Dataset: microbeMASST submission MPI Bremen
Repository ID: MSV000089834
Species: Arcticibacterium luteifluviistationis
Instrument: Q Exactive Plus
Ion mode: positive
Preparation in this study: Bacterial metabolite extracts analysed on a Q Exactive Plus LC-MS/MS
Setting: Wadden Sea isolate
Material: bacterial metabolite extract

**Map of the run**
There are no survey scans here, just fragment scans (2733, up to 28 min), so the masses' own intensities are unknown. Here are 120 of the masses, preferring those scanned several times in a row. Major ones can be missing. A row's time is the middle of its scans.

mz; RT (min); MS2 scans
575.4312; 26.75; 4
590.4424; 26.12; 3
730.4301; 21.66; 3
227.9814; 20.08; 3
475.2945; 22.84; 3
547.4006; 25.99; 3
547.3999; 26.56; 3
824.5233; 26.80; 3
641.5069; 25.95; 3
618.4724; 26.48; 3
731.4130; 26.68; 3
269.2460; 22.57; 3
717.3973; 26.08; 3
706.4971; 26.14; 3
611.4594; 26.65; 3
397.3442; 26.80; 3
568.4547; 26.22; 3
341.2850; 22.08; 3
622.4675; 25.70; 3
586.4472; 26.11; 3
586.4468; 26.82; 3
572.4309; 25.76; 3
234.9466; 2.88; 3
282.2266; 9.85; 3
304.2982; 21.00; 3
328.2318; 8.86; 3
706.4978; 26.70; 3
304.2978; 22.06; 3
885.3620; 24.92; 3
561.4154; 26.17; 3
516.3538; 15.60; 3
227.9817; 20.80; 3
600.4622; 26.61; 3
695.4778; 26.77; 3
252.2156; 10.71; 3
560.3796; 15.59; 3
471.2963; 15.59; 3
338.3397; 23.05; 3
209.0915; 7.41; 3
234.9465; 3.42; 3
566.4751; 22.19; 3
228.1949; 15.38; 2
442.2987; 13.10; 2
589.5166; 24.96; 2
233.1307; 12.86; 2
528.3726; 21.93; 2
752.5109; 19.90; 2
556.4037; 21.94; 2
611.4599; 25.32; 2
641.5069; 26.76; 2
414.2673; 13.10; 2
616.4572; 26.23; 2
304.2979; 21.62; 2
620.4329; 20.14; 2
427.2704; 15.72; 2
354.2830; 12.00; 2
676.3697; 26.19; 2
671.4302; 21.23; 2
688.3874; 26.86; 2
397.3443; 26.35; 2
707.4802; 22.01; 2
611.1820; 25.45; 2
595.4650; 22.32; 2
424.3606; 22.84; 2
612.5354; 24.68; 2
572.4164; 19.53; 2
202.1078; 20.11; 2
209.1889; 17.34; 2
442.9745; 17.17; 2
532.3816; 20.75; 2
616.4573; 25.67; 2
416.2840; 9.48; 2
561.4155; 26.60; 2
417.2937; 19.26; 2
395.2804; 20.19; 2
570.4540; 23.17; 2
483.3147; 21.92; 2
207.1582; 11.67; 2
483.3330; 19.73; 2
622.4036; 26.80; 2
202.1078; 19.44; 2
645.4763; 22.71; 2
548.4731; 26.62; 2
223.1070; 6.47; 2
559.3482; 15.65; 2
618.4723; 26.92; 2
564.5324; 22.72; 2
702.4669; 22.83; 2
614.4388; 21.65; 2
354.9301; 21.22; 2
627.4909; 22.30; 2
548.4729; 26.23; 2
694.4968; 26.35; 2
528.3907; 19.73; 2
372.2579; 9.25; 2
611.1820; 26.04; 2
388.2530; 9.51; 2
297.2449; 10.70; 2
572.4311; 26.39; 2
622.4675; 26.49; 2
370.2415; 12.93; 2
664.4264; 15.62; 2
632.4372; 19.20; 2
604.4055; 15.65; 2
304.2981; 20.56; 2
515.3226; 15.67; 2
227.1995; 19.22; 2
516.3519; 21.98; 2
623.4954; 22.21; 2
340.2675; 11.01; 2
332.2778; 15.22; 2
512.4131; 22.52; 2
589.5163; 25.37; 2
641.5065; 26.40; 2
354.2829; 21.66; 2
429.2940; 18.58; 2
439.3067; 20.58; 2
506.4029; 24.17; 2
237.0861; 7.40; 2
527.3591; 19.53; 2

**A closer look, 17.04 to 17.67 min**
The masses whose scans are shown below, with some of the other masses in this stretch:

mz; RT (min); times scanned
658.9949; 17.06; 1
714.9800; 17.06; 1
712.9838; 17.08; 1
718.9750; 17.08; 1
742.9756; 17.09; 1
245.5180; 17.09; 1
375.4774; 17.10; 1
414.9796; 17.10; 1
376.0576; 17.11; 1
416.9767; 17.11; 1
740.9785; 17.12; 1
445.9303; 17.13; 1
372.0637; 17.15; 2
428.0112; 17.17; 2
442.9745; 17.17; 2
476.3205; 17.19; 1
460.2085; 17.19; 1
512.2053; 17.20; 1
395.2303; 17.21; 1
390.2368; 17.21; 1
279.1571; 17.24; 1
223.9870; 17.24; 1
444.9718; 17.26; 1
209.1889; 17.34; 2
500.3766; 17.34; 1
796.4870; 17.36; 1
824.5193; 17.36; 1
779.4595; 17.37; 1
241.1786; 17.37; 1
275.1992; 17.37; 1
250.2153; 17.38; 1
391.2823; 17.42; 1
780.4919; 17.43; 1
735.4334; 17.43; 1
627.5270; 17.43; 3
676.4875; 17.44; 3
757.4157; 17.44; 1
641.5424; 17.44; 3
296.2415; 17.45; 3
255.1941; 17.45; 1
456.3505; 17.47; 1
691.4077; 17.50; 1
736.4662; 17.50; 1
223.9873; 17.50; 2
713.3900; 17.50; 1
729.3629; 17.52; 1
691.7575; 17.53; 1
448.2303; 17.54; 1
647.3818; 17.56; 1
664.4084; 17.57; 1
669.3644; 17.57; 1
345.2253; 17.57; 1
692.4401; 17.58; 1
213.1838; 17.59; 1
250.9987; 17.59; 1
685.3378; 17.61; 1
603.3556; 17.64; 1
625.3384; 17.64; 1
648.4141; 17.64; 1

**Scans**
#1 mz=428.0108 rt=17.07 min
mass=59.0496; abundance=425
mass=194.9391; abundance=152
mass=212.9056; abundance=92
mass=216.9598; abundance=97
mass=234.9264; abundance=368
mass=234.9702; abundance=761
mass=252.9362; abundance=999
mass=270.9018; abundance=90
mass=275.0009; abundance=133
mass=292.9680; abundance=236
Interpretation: Likely inorganic or metal-containing ion. Confidence 0.80.

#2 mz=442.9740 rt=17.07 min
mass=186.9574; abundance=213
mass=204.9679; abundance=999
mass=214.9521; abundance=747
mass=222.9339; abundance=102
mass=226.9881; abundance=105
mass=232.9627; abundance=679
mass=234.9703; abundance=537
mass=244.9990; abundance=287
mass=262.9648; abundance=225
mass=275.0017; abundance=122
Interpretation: Likely inorganic or metal-containing ion. Confidence 0.65.

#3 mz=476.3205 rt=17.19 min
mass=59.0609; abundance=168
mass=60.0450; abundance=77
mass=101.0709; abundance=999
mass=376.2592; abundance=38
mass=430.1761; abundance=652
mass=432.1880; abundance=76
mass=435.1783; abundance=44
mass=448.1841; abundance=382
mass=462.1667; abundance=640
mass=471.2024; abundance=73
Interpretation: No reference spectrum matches. No confident formula. Small ions: 101.0709 C4H9N2O+, 59.0609 C2H7N2+.

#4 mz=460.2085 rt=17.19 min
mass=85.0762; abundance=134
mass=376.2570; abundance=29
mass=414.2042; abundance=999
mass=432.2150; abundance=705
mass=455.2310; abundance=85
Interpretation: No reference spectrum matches. Formula candidates: C20H34N3O7S+ 0.75. Top candidate: [M+H]+ of C20H33N3O7S. If C20H34N3O7S+: fragments: 432.2150 C19H34N3O6S+, 414.2042 C19H32N3O5S+, 85.0762 C4H9N2+. Mass differences fit CO to 432.2150, CH2O2 to 414.2042.

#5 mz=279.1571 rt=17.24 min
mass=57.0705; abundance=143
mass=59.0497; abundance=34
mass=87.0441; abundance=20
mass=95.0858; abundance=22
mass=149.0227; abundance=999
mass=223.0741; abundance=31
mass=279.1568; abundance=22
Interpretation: Likely formula C16H22O4 ([M+H]+, ion C16H23O4+). Confidence 0.98. Class: Benzene and substituted derivatives.
Assigned peaks:
- 57.0705 C4H9+
- 149.0227 C8H5O3+
- 279.1568 C16H23O4+ precursor

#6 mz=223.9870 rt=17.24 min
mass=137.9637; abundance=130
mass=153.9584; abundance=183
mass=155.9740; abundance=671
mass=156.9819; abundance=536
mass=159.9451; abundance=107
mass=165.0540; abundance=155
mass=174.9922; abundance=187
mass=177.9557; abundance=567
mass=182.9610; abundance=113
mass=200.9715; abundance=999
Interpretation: Likely inorganic or metal-containing ion. Confidence 0.80.

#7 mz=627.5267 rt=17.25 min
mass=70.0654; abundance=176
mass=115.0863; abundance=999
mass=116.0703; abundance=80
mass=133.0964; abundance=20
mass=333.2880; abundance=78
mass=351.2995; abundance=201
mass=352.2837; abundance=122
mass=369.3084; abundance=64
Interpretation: Likely formula C36H70N2O6 ([M+H]+, ion C36H71N2O6+). Confidence 0.92. Class: Carboxylic acids and derivatives.
Assigned peaks:
- 70.0654 C4H8N+
- 115.0863 C5H11N2O+
- 116.0703 C5H10NO2+
- 351.2995 C21H39N2O2+
- 352.2837 C21H38NO3+

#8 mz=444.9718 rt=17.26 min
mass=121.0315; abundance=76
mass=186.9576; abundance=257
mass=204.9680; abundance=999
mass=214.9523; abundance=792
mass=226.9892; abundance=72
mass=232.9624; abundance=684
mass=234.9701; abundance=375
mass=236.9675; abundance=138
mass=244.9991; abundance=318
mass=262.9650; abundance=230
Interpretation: Likely inorganic or metal-containing ion. Confidence 0.80.

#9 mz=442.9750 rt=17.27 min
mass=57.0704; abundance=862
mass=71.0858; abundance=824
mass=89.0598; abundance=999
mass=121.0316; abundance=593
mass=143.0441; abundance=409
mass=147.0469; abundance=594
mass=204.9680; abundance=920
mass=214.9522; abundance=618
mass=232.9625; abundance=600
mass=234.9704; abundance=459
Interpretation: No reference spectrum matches. No confident formula. Small ions: 89.0598 C4H9O2+, 71.0858 C5H11+.

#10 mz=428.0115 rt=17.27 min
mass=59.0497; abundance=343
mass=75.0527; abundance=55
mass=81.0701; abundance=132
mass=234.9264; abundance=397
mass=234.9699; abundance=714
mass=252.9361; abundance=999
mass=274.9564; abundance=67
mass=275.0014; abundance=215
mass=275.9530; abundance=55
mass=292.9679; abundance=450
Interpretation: Likely inorganic or metal-containing ion. Confidence 0.80.

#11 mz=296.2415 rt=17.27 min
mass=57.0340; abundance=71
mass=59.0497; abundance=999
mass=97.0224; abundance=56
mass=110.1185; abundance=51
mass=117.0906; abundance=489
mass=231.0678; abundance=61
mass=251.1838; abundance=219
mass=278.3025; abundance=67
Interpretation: Likely formula C14H30O5 ([M+NH4]+, ion C14H34NO5+). Confidence 0.70.
Ranked candidates for C14H30O5 [M+NH4]+:
- 0.27 CCOCC(C)OCC(C)OCC(C)OCC(C)O
- 0.08 2-[2-[2-(2-ethoxypropoxy)propoxy]propoxy]propan-1-ol, CCOC(C)COC(C)COC(C)COC(C)CO
- 0.03 CCOCCCOCCCOCCCOCCCO (in silico)
- 0.62 not listed
Assigned peaks:
- 57.0340 C3H5O+
- 59.0497 C3H7O+
- 117.0906 C6H13O2+
- 251.1838 C12H27O5+

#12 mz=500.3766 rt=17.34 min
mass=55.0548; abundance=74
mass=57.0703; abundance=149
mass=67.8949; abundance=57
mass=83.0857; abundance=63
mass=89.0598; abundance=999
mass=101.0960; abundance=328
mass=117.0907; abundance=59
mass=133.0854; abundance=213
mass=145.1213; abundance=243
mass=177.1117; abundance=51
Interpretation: Likely CCCCOCCOCCOCCOCCOCCOCCOCCOCCOCCCC (C24H50O9, [M+NH4]+). Confidence 0.72. Class: Organooxygen compounds.
Ranked candidates for C24H50O9 [M+NH4]+:
- 0.72 CCCCOCCOCCOCCOCCOCCOCCOCCOCCOCCCC
- 0.28 not listed
Assigned peaks:
- 55.0548 C4H7+
- 57.0703 C4H9+ (*CCCC)
- 83.0857 C6H11+
- 89.0598 C4H9O2+
- 101.0960 C6H13O+ (*CCOCCCC)
- 117.0907 C6H13O2+ (*OCCOCCCC)
- 133.0854 C6H13O3+
- 145.1213 C8H17O2+ (*CCOCCOCCCC)
- 177.1117 C8H17O4+

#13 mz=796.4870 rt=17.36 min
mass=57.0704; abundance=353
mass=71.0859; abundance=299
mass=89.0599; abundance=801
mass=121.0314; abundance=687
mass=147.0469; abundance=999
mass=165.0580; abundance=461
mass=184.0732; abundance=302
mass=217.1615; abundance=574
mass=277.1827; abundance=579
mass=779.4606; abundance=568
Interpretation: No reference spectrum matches. No confident formula. Small ions: 89.0599 C4H9O2+, 71.0859 C5H11+, 57.0704 C4H9+.

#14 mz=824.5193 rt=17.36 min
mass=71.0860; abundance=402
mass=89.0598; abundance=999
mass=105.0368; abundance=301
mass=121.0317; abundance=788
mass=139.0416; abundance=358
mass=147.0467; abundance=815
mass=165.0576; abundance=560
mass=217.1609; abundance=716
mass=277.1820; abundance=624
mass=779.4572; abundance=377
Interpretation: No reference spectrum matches. No confident formula. Small ions: 89.0598 C4H9O2+, 71.0860 C5H11+.

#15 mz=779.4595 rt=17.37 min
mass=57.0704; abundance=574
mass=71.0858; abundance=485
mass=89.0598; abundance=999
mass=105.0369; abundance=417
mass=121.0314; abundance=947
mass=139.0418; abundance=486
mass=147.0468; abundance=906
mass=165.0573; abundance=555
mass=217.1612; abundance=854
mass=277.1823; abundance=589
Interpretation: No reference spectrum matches. No confident formula. Small ions: 89.0598 C4H9O2+, 71.0858 C5H11+, 57.0704 C4H9+.

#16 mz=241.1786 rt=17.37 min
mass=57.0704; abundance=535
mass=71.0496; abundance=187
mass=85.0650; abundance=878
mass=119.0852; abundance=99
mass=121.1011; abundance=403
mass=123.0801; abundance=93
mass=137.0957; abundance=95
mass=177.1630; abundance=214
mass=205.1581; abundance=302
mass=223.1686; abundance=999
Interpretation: The ion is C14H25O3+. Confidence 1.00.
Assigned peaks:
- 57.0704 C4H9+
- 71.0496 C4H7O+
- 85.0650 C5H9O+
- 119.0852 C9H11+
- 121.1011 C9H13+
- 123.0801 C8H11O+
- 137.0957 C9H13O+
- 177.1630 C13H21+
- 205.1581 C14H21O+
- 223.1686 C14H23O2+

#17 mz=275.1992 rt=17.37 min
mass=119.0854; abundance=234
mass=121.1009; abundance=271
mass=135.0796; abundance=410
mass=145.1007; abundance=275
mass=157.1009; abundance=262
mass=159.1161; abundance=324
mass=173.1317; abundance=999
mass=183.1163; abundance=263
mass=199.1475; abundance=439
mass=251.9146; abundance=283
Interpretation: The ion is C18H27O2+. Confidence 1.00. Class: Prenol lipids.
Assigned peaks:
- 119.0854 C9H11+
- 121.1009 C9H13+
- 135.0796 C9H11O+
- 145.1007 C11H13+
- 157.1009 C12H13+
- 159.1161 C12H15+
- 173.1317 C13H17+
- 199.1475 C15H19+

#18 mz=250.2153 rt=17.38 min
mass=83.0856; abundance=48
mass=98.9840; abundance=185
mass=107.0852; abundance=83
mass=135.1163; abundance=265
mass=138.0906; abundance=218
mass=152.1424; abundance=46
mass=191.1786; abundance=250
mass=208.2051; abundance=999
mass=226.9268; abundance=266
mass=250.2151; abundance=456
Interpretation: The ion is C16H28NO+. Confidence 0.99.
Assigned peaks:
- 83.0856 C6H11+
- 107.0852 C8H11+
- 135.1163 C10H15+
- 138.0906 C8H12NO+
- 152.1424 C10H18N+
- 191.1786 C14H23+
- 208.2051 C14H26N+
- 250.2151 C16H28NO+ precursor

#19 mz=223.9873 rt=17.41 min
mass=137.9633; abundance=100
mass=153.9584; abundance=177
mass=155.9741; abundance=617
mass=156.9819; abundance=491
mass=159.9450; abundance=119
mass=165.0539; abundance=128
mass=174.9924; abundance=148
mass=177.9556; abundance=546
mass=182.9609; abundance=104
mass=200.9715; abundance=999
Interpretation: Likely inorganic or metal-containing ion. Confidence 0.80.

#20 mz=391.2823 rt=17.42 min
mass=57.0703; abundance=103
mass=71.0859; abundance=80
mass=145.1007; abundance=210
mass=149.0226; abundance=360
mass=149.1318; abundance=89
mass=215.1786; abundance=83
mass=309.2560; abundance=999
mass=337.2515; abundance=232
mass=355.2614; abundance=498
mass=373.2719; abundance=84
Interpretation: [M+H]+ of 12-Ketolithocholic acid (C24H38O4); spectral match. CC(CCC(=O)O)C1CCC2C3CCC4CC(O)CCC4(C)C3CC(=O)C12C.
Assigned peaks:
- 145.1007 C11H13+
- 149.0226 C8H5O3+
- 149.1318 C11H17+
- 215.1786 C16H23+
- 309.2560 C23H33+
- 337.2515 C24H33O+
- 355.2614 C24H35O2+
- 373.2719 C24H37O3+

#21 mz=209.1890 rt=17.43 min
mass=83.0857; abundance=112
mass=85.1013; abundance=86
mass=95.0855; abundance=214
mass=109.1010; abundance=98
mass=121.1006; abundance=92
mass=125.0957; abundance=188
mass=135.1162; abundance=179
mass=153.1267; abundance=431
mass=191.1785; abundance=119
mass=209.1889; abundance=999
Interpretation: The ion is C14H25O+. Confidence 1.00.
Assigned peaks:
- 83.0857 C6H11+
- 85.1013 C6H13+
- 95.0855 C7H11+
- 109.1010 C8H13+
- 121.1006 C9H13+
- 125.0957 C8H13O+
- 135.1162 C10H15+
- 153.1267 C10H17O+
- 191.1785 C14H23+
- 209.1889 C14H25O+ precursor

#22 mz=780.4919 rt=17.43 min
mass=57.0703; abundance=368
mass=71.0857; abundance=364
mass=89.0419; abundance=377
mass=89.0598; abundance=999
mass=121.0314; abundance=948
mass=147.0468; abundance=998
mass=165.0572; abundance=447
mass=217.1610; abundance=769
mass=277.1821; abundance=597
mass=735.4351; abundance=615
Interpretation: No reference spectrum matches. No confident formula. Mass differences fit C2H7N to 735.4351. Small ions: 89.0598 C4H9O2+, 71.0857 C5H11+, 57.0703 C4H9+.

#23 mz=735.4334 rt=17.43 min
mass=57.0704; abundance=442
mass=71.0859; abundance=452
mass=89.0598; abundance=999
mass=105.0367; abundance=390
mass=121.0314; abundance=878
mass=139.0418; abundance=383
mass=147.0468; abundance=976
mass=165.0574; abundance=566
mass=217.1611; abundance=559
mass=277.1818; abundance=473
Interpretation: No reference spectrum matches. No confident formula. Small ions: 89.0598 C4H9O2+, 71.0859 C5H11+, 57.0704 C4H9+.

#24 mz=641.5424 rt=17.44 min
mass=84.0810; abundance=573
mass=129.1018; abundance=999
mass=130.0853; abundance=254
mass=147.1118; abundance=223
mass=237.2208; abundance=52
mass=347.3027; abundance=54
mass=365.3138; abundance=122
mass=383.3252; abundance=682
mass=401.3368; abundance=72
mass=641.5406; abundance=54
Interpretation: Likely formula C37H72N2O6 ([M+H]+, ion C37H73N2O6+). Confidence 0.96. Class: Carboxylic acids and derivatives.
Assigned peaks:
- 84.0810 C5H10N+
- 129.1018 C6H13N2O+
- 130.0853 C6H12NO2+
- 147.1118 C6H15N2O2+
- 237.2208 C16H29O+
- 383.3252 C22H43N2O3+
- 401.3368 C22H45N2O4+
- 641.5406 C37H73N2O6+ precursor

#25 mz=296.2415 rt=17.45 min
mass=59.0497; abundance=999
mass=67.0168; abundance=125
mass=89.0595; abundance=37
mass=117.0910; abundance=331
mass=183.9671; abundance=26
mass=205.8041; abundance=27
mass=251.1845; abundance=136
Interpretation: Likely formula C14H30O5 ([M+NH4]+, ion C14H34NO5+). Confidence 0.70.
Ranked candidates for C14H30O5 [M+NH4]+:
- 0.27 CCOCC(C)OCC(C)OCC(C)OCC(C)O
- 0.08 2-[2-[2-(2-ethoxypropoxy)propoxy]propoxy]propan-1-ol, CCOC(C)COC(C)COC(C)COC(C)CO
- 0.03 CCOCCCOCCCOCCCOCCCO (in silico)
- 0.62 not listed
Assigned peaks:
- 59.0497 C3H7O+
- 67.0168 C4H3O+
- 117.0910 C6H13O2+
- 251.1845 C12H27O5+

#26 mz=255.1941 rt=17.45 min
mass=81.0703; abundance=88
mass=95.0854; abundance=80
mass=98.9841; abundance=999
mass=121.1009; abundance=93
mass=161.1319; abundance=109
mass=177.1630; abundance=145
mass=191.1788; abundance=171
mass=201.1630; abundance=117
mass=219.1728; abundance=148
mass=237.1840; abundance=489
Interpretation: Likely formula C15H26O3 ([M+H]+, ion C15H27O3+).

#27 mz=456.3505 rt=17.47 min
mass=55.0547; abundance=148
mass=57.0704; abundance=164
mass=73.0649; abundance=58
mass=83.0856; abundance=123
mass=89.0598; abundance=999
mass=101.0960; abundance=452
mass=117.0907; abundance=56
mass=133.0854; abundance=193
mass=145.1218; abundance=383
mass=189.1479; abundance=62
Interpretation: Tentatively CCCCOCCOCCOCCOCCOCCOCCOCCOCCCC (C22H46O8, [M+NH4]+). Confidence 0.64. Class: Organooxygen compounds.
Ranked candidates for C22H46O8 [M+NH4]+:
- 0.64 CCCCOCCOCCOCCOCCOCCOCCOCCOCCCC
- 0.36 not listed
Assigned peaks:
- 55.0547 C4H7+
- 57.0704 C4H9+
- 73.0649 C4H9O+
- 83.0856 C6H11+
- 89.0598 C4H9O2+
- 101.0960 C6H13O+
- 117.0907 C6H13O2+
- 133.0854 C6H13O3+
- 145.1218 C8H17O2+
- 189.1479 C10H21O3+

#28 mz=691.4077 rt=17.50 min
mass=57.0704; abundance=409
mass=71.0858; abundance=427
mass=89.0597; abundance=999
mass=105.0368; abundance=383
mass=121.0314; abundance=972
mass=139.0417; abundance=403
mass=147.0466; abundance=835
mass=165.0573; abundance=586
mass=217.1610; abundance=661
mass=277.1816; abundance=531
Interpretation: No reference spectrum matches. No confident formula. Small ions: 89.0597 C4H9O2+, 71.0858 C5H11+, 57.0704 C4H9+.

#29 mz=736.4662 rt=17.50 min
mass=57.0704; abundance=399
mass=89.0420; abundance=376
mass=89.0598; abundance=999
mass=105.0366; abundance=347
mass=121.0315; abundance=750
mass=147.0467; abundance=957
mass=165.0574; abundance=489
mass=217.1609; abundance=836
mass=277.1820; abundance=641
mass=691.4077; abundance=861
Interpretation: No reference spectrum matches. No confident formula. Small ions: 89.0598 C4H9O2+, 57.0704 C4H9+.

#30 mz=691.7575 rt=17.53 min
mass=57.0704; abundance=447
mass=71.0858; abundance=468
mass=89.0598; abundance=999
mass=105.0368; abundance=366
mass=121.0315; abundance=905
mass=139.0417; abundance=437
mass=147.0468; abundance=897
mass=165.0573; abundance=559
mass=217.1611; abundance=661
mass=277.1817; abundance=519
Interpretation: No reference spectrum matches. No confident formula. Small ions: 89.0598 C4H9O2+, 71.0858 C5H11+, 57.0704 C4H9+.

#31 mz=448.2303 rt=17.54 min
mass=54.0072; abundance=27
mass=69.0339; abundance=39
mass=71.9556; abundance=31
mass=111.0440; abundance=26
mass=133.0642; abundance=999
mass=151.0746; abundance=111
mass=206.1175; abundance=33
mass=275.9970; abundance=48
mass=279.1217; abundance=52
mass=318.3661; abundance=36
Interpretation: Likely formula C24H30O7 ([M+NH4]+, ion C24H34NO7+). Confidence 0.95.
Assigned peaks:
- 133.0642 C9H9O+
- 151.0746 C9H11O2+
- 279.1217 C15H19O5+

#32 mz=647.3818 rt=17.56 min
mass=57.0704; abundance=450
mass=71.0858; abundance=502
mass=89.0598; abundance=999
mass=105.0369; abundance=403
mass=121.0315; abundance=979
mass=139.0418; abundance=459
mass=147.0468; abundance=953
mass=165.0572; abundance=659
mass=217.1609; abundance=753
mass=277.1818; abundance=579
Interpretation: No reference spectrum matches. No confident formula. Small ions: 89.0598 C4H9O2+, 71.0858 C5H11+, 57.0704 C4H9+.

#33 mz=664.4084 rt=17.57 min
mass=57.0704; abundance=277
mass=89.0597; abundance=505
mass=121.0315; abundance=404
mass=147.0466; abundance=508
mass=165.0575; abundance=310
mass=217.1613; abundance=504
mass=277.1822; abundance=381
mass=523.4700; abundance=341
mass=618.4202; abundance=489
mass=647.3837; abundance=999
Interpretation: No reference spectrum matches. No confident formula. Mass differences fit NH3 to 647.3837. Small ions: 89.0597 C4H9O2+, 57.0704 C4H9+.

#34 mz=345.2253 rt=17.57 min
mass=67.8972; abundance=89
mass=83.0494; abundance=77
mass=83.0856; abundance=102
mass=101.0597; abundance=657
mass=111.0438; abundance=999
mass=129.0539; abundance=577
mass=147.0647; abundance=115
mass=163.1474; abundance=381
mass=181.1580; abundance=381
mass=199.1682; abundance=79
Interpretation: Likely formula C18H32O6 ([M+H]+, ion C18H33O6+). Confidence 0.96.
Ranked candidates for C18H32O6 [M+H]+:
- 0.12 O=C(O)CCCCCCCCCCCOC(=O)CCCCC(=O)O (in silico)
- 0.88 not listed
Assigned peaks:
- 83.0494 C5H7O+
- 83.0856 C6H11+
- 101.0597 C5H9O2+
- 111.0438 C6H7O2+
- 129.0539 C6H9O3+
- 147.0647 C6H11O4+
- 163.1474 C12H19+
- 181.1580 C12H21O+
- 199.1682 C12H23O2+

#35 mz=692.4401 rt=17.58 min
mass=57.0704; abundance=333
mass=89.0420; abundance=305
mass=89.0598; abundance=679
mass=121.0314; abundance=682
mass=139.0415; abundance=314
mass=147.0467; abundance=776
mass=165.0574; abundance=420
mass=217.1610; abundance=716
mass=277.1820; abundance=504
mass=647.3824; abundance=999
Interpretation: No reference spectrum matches. No confident formula. Small ions: 89.0598 C4H9O2+, 57.0704 C4H9+.

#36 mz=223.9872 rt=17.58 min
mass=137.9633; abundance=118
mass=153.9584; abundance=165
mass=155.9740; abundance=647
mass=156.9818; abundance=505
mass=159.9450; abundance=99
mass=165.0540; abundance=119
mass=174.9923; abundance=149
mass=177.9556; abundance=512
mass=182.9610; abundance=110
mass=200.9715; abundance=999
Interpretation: Likely inorganic or metal-containing ion. Confidence 0.80.

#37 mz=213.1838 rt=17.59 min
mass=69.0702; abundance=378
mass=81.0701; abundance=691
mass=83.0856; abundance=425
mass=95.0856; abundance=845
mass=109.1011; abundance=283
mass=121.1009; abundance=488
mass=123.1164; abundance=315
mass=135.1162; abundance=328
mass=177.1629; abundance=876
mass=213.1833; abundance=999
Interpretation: Likely formula C13H24O2 ([M+H]+, ion C13H25O2+). Confidence 0.90.
Assigned peaks:
- 69.0702 C5H9+
- 81.0701 C6H9+
- 83.0856 C6H11+
- 95.0856 C7H11+
- 109.1011 C8H13+
- 123.1164 C9H15+
- 135.1162 C10H15+
- 177.1629 C13H21+
- 213.1833 C13H25O2+ precursor

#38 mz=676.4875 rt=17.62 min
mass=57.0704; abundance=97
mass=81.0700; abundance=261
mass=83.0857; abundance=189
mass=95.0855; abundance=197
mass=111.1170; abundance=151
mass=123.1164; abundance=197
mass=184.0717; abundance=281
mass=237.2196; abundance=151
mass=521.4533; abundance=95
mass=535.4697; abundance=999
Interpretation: The ion is C36H71NO8P+. Confidence 1.00. Class: Glycerophospholipids.
Assigned peaks:
- 57.0704 C4H9+
- 81.0700 C6H9+
- 83.0857 C6H11+
- 95.0855 C7H11+
- 111.1170 C8H15+
- 123.1164 C9H15+
- 535.4697 C34H63O4+

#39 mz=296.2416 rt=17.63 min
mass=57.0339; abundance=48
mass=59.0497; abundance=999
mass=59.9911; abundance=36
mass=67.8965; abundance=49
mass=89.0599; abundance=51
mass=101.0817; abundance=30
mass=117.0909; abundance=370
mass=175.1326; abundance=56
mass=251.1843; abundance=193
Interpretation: Likely formula C14H30O5 ([M+NH4]+, ion C14H34NO5+). Confidence 0.71.
Ranked candidates for C14H30O5 [M+NH4]+:
- 0.27 CCOCC(C)OCC(C)OCC(C)OCC(C)O
- 0.08 2-[2-[2-(2-ethoxypropoxy)propoxy]propoxy]propan-1-ol, CCOC(C)COC(C)COC(C)COC(C)CO
- 0.03 CCOCCCOCCCOCCCOCCCO (in silico)
- 0.62 not listed
Assigned peaks:
- 57.0339 C3H5O+
- 59.0497 C3H7O+
- 89.0599 C4H9O2+
- 117.0909 C6H13O2+
- 251.1843 C12H27O5+

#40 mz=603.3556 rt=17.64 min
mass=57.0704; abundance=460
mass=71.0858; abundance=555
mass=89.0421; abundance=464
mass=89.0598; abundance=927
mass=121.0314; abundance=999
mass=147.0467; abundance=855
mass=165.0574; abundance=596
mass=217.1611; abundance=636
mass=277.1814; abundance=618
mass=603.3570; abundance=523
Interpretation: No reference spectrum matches. No confident formula. Small ions: 89.0598 C4H9O2+, 71.0858 C5H11+, 57.0704 C4H9+.

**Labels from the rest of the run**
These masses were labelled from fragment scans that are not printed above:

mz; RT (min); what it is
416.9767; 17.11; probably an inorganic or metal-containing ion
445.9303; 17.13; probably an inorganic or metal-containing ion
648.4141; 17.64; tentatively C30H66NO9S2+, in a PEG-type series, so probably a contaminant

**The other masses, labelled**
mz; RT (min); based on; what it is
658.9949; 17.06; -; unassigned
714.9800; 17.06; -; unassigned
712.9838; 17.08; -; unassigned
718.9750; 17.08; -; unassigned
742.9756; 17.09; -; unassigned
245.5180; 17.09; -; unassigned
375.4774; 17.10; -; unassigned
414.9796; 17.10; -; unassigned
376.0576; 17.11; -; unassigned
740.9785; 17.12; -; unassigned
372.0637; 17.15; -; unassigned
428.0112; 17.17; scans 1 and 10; probably an inorganic or metal-containing ion
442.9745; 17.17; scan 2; probably an inorganic or metal-containing ion
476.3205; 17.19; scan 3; unassigned
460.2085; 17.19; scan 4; unassigned
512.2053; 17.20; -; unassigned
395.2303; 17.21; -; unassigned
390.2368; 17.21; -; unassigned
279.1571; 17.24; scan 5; probably C16H22O4 [M+H]+
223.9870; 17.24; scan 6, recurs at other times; probably an inorganic or metal-containing ion (perhaps background, or a peak's tail)
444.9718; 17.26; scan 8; probably an inorganic or metal-containing ion
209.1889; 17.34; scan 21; C14H25O+
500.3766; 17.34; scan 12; likely CCCCOCCOCCOCCOCCOCCOCCOCCOCCOCCCC, C24H50O9 [M+NH4]+, usually a lab contaminant
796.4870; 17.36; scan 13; unassigned
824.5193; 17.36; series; probably an ethoxylated polymer, one of a series with steps of C2H4O
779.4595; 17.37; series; probably an ethoxylated polymer, one of a series with steps of C2H4O
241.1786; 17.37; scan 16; C14H25O3+
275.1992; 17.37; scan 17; C18H27O2+
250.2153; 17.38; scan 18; C16H28NO+
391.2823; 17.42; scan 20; putatively 12-Ketolithocholic acid, C24H38O4 [M+H]+
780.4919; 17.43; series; probably an ethoxylated polymer, one of a series with steps of C2H4O
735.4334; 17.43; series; probably an ethoxylated polymer, one of a series with steps of C2H4O
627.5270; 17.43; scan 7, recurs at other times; probably C36H70N2O6 [M+H]+ (perhaps background, or a peak's tail)
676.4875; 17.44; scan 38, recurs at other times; C36H71NO8P+ (perhaps background, or a peak's tail)
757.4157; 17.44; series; probably an ethoxylated polymer, one of a series with steps of C2H4O
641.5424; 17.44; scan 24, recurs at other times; probably C37H72N2O6 [M+H]+ (perhaps background, or a peak's tail)
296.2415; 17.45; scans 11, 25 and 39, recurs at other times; probably C14H30O5 [M+NH4]+ (perhaps background, or a peak's tail)
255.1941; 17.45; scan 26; probably C15H26O3 [M+H]+
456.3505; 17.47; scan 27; tentatively CCCCOCCOCCOCCOCCOCCOCCOCCOCCCC, C22H46O8 [M+NH4]+, usually a lab contaminant
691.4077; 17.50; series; probably an ethoxylated polymer, one of a series with steps of C2H4O
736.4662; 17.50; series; probably an ethoxylated polymer, one of a series with steps of C2H4O
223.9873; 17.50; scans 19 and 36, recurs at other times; probably an inorganic or metal-containing ion (perhaps background, or a peak's tail)
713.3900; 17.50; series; probably an ethoxylated polymer, one of a series with steps of C2H4O
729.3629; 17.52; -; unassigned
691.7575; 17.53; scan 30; unassigned
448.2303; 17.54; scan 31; probably C24H30O7 [M+NH4]+
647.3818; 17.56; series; probably an ethoxylated polymer, one of a series with steps of C2H4O
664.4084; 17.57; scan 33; unassigned
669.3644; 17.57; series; probably an ethoxylated polymer, one of a series with steps of C2H4O
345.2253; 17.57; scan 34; probably C18H32O6 [M+H]+
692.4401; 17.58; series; probably an ethoxylated polymer, one of a series with steps of C2H4O
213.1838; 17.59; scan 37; probably C13H24O2 [M+H]+
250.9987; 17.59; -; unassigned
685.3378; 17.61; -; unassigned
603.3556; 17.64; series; probably an ethoxylated polymer, one of a series with steps of C2H4O
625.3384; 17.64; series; probably an ethoxylated polymer, one of a series with steps of C2H4O